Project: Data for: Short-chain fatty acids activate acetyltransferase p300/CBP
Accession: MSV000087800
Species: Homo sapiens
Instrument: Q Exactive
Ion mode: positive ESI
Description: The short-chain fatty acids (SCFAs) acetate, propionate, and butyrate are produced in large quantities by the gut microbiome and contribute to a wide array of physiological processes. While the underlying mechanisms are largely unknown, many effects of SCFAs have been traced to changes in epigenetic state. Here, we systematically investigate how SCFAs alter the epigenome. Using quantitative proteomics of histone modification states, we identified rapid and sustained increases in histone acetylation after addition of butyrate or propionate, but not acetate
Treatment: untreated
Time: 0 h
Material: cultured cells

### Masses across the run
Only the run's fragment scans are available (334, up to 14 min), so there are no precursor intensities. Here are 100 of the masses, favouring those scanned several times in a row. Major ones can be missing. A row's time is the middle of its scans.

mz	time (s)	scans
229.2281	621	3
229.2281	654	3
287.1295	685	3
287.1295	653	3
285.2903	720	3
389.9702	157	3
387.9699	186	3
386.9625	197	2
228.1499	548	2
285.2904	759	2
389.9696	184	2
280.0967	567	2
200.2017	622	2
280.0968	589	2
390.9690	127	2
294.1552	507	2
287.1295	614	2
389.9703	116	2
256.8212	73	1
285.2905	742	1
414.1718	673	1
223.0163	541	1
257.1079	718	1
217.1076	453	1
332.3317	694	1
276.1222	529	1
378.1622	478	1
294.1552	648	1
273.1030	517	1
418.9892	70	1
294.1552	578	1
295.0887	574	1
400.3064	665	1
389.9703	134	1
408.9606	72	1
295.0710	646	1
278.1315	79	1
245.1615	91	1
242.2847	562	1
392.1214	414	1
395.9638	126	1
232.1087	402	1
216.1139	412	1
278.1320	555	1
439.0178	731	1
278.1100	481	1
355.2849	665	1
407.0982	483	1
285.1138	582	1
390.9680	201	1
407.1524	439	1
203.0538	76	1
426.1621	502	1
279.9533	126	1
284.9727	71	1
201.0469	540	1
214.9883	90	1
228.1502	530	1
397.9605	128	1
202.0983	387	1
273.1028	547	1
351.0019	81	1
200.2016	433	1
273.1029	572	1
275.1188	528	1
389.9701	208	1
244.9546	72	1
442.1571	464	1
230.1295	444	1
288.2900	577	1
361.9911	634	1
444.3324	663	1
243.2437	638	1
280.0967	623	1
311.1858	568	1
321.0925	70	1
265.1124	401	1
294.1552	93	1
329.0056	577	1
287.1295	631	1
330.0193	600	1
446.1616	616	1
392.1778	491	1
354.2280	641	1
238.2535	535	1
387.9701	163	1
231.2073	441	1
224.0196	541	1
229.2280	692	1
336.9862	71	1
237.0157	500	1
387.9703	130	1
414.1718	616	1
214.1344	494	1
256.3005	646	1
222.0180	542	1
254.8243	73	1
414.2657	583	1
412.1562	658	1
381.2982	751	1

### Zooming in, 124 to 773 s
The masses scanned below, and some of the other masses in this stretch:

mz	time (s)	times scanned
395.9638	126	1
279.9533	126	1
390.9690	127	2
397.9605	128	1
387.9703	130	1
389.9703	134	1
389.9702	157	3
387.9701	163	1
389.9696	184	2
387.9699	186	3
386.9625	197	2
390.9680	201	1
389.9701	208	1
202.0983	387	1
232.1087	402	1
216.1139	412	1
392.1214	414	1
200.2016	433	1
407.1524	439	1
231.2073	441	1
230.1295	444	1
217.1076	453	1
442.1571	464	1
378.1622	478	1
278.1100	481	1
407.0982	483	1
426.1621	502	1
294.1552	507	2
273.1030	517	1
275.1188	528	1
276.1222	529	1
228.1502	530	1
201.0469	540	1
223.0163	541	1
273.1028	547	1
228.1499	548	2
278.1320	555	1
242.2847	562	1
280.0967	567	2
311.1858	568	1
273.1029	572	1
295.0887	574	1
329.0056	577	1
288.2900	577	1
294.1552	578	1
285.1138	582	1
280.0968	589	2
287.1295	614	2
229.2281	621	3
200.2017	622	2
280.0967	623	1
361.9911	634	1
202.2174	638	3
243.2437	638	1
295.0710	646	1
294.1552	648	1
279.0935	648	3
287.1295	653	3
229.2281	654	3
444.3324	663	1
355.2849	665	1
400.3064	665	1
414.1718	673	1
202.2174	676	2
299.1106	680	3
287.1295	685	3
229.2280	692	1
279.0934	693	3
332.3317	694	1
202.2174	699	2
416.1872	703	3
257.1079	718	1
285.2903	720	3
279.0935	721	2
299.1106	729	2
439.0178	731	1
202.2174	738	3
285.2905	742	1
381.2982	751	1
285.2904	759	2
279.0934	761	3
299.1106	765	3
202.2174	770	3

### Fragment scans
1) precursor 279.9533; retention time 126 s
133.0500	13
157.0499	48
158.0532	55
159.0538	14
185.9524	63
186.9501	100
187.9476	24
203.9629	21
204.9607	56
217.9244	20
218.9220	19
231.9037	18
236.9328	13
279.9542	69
Likely inorganic or metal-containing ion.

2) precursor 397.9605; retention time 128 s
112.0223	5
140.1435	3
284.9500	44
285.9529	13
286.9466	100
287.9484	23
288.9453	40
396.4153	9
Likely inorganic or metal-containing ion.

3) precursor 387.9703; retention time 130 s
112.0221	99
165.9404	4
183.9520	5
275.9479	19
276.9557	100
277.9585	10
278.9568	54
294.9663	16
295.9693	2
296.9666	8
Likely inorganic or metal-containing ion.

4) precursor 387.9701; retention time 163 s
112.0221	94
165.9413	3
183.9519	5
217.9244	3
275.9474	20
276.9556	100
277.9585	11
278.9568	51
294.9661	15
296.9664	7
Likely inorganic or metal-containing ion.

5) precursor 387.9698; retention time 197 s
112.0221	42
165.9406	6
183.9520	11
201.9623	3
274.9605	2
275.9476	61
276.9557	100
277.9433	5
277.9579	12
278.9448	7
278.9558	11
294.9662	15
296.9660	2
Likely inorganic or metal-containing ion.

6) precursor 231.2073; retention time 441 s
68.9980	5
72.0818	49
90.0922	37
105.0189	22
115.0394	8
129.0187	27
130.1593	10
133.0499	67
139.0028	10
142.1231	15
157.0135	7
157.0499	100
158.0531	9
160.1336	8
Fragments with one fitting formula: 160.1336 C8H18NO2+, 142.1231 C8H16NO+, 130.1593 C8H20N+. Formula: undetermined. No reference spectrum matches.

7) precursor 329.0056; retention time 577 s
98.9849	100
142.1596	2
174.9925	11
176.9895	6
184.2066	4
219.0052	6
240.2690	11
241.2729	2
Candidate ion formulas, none certain: C6H11N4O8P2+, score 0.25. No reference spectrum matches.

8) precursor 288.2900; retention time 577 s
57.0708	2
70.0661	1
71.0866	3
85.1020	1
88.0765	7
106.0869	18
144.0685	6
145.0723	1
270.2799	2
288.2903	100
Mass differences fit H2O to 270.2799. Fragments with one fitting formula: 106.0869 C4H12NO2+. Formula: undetermined. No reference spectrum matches.

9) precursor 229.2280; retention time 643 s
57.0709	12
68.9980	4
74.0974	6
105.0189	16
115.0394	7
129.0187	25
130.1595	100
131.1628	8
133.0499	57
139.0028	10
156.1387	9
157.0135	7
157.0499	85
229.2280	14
Ion C13H29N2O+, likely [M+H]+ of C13H28N2O; structure open. Much of the strong signal is not assigned to this ion.

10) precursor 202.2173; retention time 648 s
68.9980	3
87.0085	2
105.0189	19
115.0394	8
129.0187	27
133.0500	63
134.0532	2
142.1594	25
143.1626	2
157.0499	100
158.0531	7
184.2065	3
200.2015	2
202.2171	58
Ion formula probably C12H28NO+. This spectrum alone may not be enough to confirm it. Much of the strong signal is not assigned to this ion.

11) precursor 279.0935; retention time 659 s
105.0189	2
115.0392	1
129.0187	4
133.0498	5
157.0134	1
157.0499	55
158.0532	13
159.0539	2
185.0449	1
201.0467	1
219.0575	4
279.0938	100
Ion formula probably C18H16OP+.

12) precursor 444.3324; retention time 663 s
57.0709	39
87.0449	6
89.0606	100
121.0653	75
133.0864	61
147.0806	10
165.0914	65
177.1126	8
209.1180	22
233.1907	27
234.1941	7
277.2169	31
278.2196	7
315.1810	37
Likely CC(C)(C)CC(C)(C)c1ccc(OCCOCCOCCOCCOCCO)cc1 (C24H42O6, [M+NH4]+). Likely class: Benzene and substituted derivatives.
Ranked candidates for C24H42O6 [M+NH4]+: CC(C)(C)CC(C)(C)c1ccc(OCCOCCOCCOCCOCCO)cc1: 0.76 | none of these: 0.24
Fragment ions: 315.1810: C16H27O6+ from *c1ccc(OCCOCCOCCOCCOCCO)cc1 | 233.1907: C16H25O+ from *CCOc1ccc(C(C)(C)CC(C)(C)C)cc1 | 209.1180: C12H17O3+ | 165.0914: C10H13O2+ | 147.0806: C10H11O+ | 121.0653: C8H9O+ | 87.0449: C4H7O2+ | 57.0709: C4H9+ from *C(C)(C)C

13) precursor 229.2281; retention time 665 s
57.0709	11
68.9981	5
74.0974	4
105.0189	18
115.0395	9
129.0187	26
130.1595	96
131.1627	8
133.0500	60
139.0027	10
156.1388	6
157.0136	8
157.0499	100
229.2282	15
Ion C13H29N2O+, likely [M+H]+ of C13H28N2O; structure open. Much of the strong signal is not assigned to this ion.

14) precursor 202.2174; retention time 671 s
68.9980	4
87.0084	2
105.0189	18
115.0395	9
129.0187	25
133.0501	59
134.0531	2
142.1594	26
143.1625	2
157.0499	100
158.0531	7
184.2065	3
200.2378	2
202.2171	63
Fragments with one fitting formula: 142.1594 C9H20N+. Formula: undetermined. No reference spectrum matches.

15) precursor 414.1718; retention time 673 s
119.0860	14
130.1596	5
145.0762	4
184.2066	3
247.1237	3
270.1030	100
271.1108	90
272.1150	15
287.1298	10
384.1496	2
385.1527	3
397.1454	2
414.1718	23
Fragments with one fitting formula: 130.1596 C8H20N+, 119.0860 C9H11+. Candidate ion formulas, none certain: C24H26ClN3Na+, score 0.16. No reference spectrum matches.

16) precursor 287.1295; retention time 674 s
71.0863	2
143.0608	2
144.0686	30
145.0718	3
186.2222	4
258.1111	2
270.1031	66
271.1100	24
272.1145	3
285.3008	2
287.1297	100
Ion formula probably C18H15N4+.
Ranked candidates for C18H14N4 [M+H]+: Nc1ccc(-c2ccc(N)c3cccnc23)c2ncccc12 (in silico): 0.11 | none of these: 0.89
Fragment ions: 287.1297: C18H15N4+ (precursor) | 270.1031: C18H12N3+ (NH3 lost) | 144.0686: C9H8N2+•

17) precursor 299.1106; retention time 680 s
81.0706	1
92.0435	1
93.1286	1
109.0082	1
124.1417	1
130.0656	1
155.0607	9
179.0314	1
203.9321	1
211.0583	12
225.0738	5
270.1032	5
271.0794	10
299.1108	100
Likely Triethyl citrate, CCOC(=O)CC(O)(CC(=O)OCC)C(=O)OCC (C12H20O7, [M+Na]+).
Ranked candidates for C12H20O7 [M+Na]+: Triethyl citrate, CCOC(=O)CC(O)(CC(=O)OCC)C(=O)OCC: 0.85 | none of these: 0.15
Fragment ions: 299.1108: C12H20NaO7+ (precursor) | 271.0794: C10H16NaO7+ (C2H4 lost) | 225.0738: C9H14NaO5+ (C3H6O2 lost) | 211.0583: C8H12NaO5+ (C4H8O2 lost) | 179.0314: C7H8NaO4+ (C5H12O3 lost) | 81.0706: C6H9+

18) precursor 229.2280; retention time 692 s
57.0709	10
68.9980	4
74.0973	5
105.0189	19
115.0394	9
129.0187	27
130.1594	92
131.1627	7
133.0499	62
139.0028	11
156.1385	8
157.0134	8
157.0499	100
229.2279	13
Ion C13H29N2O+, likely [M+H]+ of C13H28N2O; structure open. Much of the strong signal is not assigned to this ion.

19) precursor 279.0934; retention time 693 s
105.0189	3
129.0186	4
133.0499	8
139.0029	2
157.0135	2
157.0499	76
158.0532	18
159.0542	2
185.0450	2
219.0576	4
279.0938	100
Ion formula probably C18H16OP+.

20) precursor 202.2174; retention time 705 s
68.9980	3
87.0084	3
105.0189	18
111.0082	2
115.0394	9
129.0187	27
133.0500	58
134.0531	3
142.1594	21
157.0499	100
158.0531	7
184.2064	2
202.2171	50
Fragments with one fitting formula: 142.1594 C9H20N+. Formula: undetermined. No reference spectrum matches.

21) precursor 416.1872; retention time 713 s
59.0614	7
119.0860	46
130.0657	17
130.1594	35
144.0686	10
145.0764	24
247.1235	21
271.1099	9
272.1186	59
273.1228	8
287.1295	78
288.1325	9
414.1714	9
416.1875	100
Fragments with one fitting formula: 145.0764 C9H9N2+, 130.1594 C8H20N+, 130.0657 C9H8N+, 119.0860 C9H11+. Formula: undetermined. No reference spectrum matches.

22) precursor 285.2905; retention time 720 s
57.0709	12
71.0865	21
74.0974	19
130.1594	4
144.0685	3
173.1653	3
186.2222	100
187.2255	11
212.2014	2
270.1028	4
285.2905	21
Ion formula probably C17H37N2O+.
Ranked candidates for C17H36N2O [M+H]+: CCCCCCCCN(CCCC)C(=O)NCCCC (in silico): 0.14 | none of these: 0.86
Fragment ions: 285.2905: C17H37N2O+ (precursor) | 186.2222: C12H28N+ (C5H9NO lost) | 74.0974: C4H12N+ | 71.0865: C5H11+ | 57.0709: C4H9+

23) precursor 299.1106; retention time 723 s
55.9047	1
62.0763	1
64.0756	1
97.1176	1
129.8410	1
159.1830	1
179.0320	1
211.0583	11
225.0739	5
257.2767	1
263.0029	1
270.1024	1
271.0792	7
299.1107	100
Likely Triethyl citrate, CCOC(=O)CC(O)(CC(=O)OCC)C(=O)OCC (C12H20O7, [M+Na]+). Likely class: Carboxylic acids and derivatives.
Ranked candidates for C12H20O7 [M+Na]+: Triethyl citrate, CCOC(=O)CC(O)(CC(=O)OCC)C(=O)OCC: 0.90 | none of these: 0.10
Fragment ions: 299.1107: C12H20NaO7+ (precursor) | 271.0792: C10H16NaO7+ (C2H4 lost) | 225.0739: C9H14NaO5+ (C3H6O2 lost) | 211.0583: C8H12NaO5+ (C4H8O2 lost) | 179.0320: C7H8NaO4+ (C5H12O3 lost)

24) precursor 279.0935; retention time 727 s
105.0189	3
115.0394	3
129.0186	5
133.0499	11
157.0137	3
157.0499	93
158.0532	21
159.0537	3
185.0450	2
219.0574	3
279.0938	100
Ion formula probably C18H16OP+. Much of the strong signal is not assigned to this ion.

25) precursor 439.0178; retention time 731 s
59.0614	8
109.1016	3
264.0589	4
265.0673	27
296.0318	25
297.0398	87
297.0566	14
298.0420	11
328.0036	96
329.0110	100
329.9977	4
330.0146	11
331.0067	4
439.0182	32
Candidate ion formulas, none certain: C19H11N4O5S2+, score 0.16. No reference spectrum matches.

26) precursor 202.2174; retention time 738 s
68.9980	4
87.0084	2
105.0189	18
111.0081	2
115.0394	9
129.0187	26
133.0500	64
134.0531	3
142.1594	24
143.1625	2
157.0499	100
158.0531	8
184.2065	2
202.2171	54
Fragments with one fitting formula: 142.1594 C9H20N+. Formula: undetermined. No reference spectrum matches.

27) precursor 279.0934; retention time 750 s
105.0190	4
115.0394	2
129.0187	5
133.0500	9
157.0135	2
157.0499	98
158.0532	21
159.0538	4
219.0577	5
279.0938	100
Ion formula probably C18H16OP+. Much of the strong signal is not assigned to this ion.

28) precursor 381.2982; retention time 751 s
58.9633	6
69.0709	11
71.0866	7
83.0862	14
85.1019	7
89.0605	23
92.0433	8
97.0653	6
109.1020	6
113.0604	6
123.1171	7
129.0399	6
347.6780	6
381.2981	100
Fragments with one fitting formula: 123.1171 C9H15+, 113.0604 C6H9O2+, 109.1020 C8H13+, 97.0653 C6H9O+, 89.0605 C4H9O2+, 85.1019 C6H13+, 83.0862 C6H11+. Formula: undetermined. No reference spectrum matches.

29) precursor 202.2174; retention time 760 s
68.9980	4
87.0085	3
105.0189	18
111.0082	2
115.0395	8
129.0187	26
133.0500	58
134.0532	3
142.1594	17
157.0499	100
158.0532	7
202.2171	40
Fragments with one fitting formula: 142.1594 C9H20N+. Formula: undetermined. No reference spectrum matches.

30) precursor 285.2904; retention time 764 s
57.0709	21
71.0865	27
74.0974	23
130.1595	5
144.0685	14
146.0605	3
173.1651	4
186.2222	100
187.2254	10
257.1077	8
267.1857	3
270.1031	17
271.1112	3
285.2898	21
Ion formula probably C17H37N2O+.
Ranked candidates for C17H36N2O [M+H]+: CCCCCCCCN(CCCC)C(=O)NCCCC (in silico): 0.14 | none of these: 0.86
Fragment ions: 285.2898: C17H37N2O+ (precursor) | 186.2222: C12H28N+ (C5H9NO lost) | 173.1651: C9H21N2O+ (C8H16 lost) | 130.1595: C8H20N+ (C9H17NO lost) | 74.0974: C4H12N+ | 71.0865: C5H11+ | 57.0709: C4H9+

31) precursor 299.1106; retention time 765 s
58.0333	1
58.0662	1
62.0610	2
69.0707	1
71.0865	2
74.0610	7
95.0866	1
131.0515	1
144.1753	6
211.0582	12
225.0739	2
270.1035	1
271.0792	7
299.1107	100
[M+Na]+ of C12H20O7; best candidate, uncertain: Triethyl citrate, CCOC(=O)CC(O)(CC(=O)OCC)C(=O)OCC. Likely class: Carboxylic acids and derivatives.
Ranked candidates for C12H20O7 [M+Na]+: Triethyl citrate, CCOC(=O)CC(O)(CC(=O)OCC)C(=O)OCC: 0.69 | none of these: 0.31
Fragment ions: 299.1107: C12H20NaO7+ (precursor) | 271.0792: C10H16NaO7+ (C2H4 lost) | 225.0739: C9H14NaO5+ (C3H6O2 lost) | 211.0582: C8H12NaO5+ (C4H8O2 lost) | 95.0866: C7H11+ | 71.0865: C5H11+ | 69.0707: C5H9+

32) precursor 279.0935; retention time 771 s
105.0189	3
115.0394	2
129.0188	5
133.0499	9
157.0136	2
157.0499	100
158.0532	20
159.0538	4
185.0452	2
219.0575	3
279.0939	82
Ion formula probably C18H16OP+. Much of the strong signal is not assigned to this ion.

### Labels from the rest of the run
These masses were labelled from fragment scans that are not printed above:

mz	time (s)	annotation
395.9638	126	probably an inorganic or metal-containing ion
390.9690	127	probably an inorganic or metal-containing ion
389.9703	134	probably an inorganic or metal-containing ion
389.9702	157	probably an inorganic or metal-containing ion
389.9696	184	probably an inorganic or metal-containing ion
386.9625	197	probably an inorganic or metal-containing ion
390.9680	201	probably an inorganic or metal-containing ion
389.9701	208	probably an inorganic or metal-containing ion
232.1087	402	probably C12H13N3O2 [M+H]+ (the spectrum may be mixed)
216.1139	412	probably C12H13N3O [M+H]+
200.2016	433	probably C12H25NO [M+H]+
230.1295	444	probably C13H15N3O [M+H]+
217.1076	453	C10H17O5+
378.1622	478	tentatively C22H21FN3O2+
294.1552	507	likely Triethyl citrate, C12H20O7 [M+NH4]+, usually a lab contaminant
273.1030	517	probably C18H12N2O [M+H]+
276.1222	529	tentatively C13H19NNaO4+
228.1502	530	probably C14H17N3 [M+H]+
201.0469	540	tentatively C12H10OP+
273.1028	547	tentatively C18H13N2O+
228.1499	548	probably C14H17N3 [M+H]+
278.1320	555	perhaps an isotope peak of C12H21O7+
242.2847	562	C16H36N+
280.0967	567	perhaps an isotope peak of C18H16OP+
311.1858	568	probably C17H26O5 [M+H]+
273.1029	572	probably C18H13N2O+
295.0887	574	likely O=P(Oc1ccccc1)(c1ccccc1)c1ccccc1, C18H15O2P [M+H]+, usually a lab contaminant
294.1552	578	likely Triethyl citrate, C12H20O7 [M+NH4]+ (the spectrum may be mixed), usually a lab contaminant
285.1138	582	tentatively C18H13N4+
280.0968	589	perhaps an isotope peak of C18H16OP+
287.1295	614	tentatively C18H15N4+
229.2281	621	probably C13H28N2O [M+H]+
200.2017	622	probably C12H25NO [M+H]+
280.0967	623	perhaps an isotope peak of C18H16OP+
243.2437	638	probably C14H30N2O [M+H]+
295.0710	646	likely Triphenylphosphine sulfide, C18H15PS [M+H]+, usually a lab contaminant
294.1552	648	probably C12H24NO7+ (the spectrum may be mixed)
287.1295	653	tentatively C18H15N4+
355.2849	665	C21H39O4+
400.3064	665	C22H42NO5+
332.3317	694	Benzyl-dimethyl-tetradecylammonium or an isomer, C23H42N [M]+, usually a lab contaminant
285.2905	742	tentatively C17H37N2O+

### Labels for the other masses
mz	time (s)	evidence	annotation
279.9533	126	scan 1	probably an inorganic or metal-containing ion
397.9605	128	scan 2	probably an inorganic or metal-containing ion
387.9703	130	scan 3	probably an inorganic or metal-containing ion
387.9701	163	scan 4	probably an inorganic or metal-containing ion
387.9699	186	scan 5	probably an inorganic or metal-containing ion
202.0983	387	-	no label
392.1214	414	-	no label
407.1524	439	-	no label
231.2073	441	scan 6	no label
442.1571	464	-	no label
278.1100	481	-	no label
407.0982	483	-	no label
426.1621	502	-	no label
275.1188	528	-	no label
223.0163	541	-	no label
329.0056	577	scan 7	no label
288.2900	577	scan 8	no label
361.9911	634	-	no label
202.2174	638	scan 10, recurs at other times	tentatively C12H28NO+ (the spectrum may be mixed) (perhaps background, or a peak's tail)
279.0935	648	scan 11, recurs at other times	tentatively C18H16OP+ (perhaps background, or a peak's tail)
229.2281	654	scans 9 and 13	probably C13H28N2O [M+H]+ (the spectrum may be mixed)
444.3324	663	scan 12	likely CC(C)(C)CC(C)(C)c1ccc(OCCOCCOCCOCCOCCO)cc1, C24H42O6 [M+NH4]+, usually a lab contaminant
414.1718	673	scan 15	no label
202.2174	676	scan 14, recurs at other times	no label (perhaps background, or a peak's tail)
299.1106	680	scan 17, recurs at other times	likely Triethyl citrate, C12H20O7 [M+Na]+, usually a lab contaminant (perhaps background, or a peak's tail)
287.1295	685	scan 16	tentatively C18H15N4+
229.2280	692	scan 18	probably C13H28N2O [M+H]+ (the spectrum may be mixed)
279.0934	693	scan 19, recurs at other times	tentatively C18H16OP+ (perhaps background, or a peak's tail)
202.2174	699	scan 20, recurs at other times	no label (perhaps background, or a peak's tail)
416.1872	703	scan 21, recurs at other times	no label (perhaps background, or a peak's tail)
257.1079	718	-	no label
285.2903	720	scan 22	tentatively C17H37N2O+
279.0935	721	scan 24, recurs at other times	tentatively C18H16OP+ (the spectrum may be mixed) (perhaps background, or a peak's tail)
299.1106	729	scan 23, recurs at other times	likely Triethyl citrate, C12H20O7 [M+Na]+, usually a lab contaminant (perhaps background, or a peak's tail)
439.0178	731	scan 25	no label
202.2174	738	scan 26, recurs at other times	no label (perhaps background, or a peak's tail)
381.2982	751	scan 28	no label
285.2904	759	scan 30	tentatively C17H37N2O+
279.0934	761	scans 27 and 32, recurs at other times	tentatively C18H16OP+ (the spectrum may be mixed) (perhaps background, or a peak's tail)
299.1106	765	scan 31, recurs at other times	tentatively Triethyl citrate, C12H20O7 [M+Na]+, usually a lab contaminant (perhaps background, or a peak's tail)
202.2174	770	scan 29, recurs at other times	no label (perhaps background, or a peak's tail)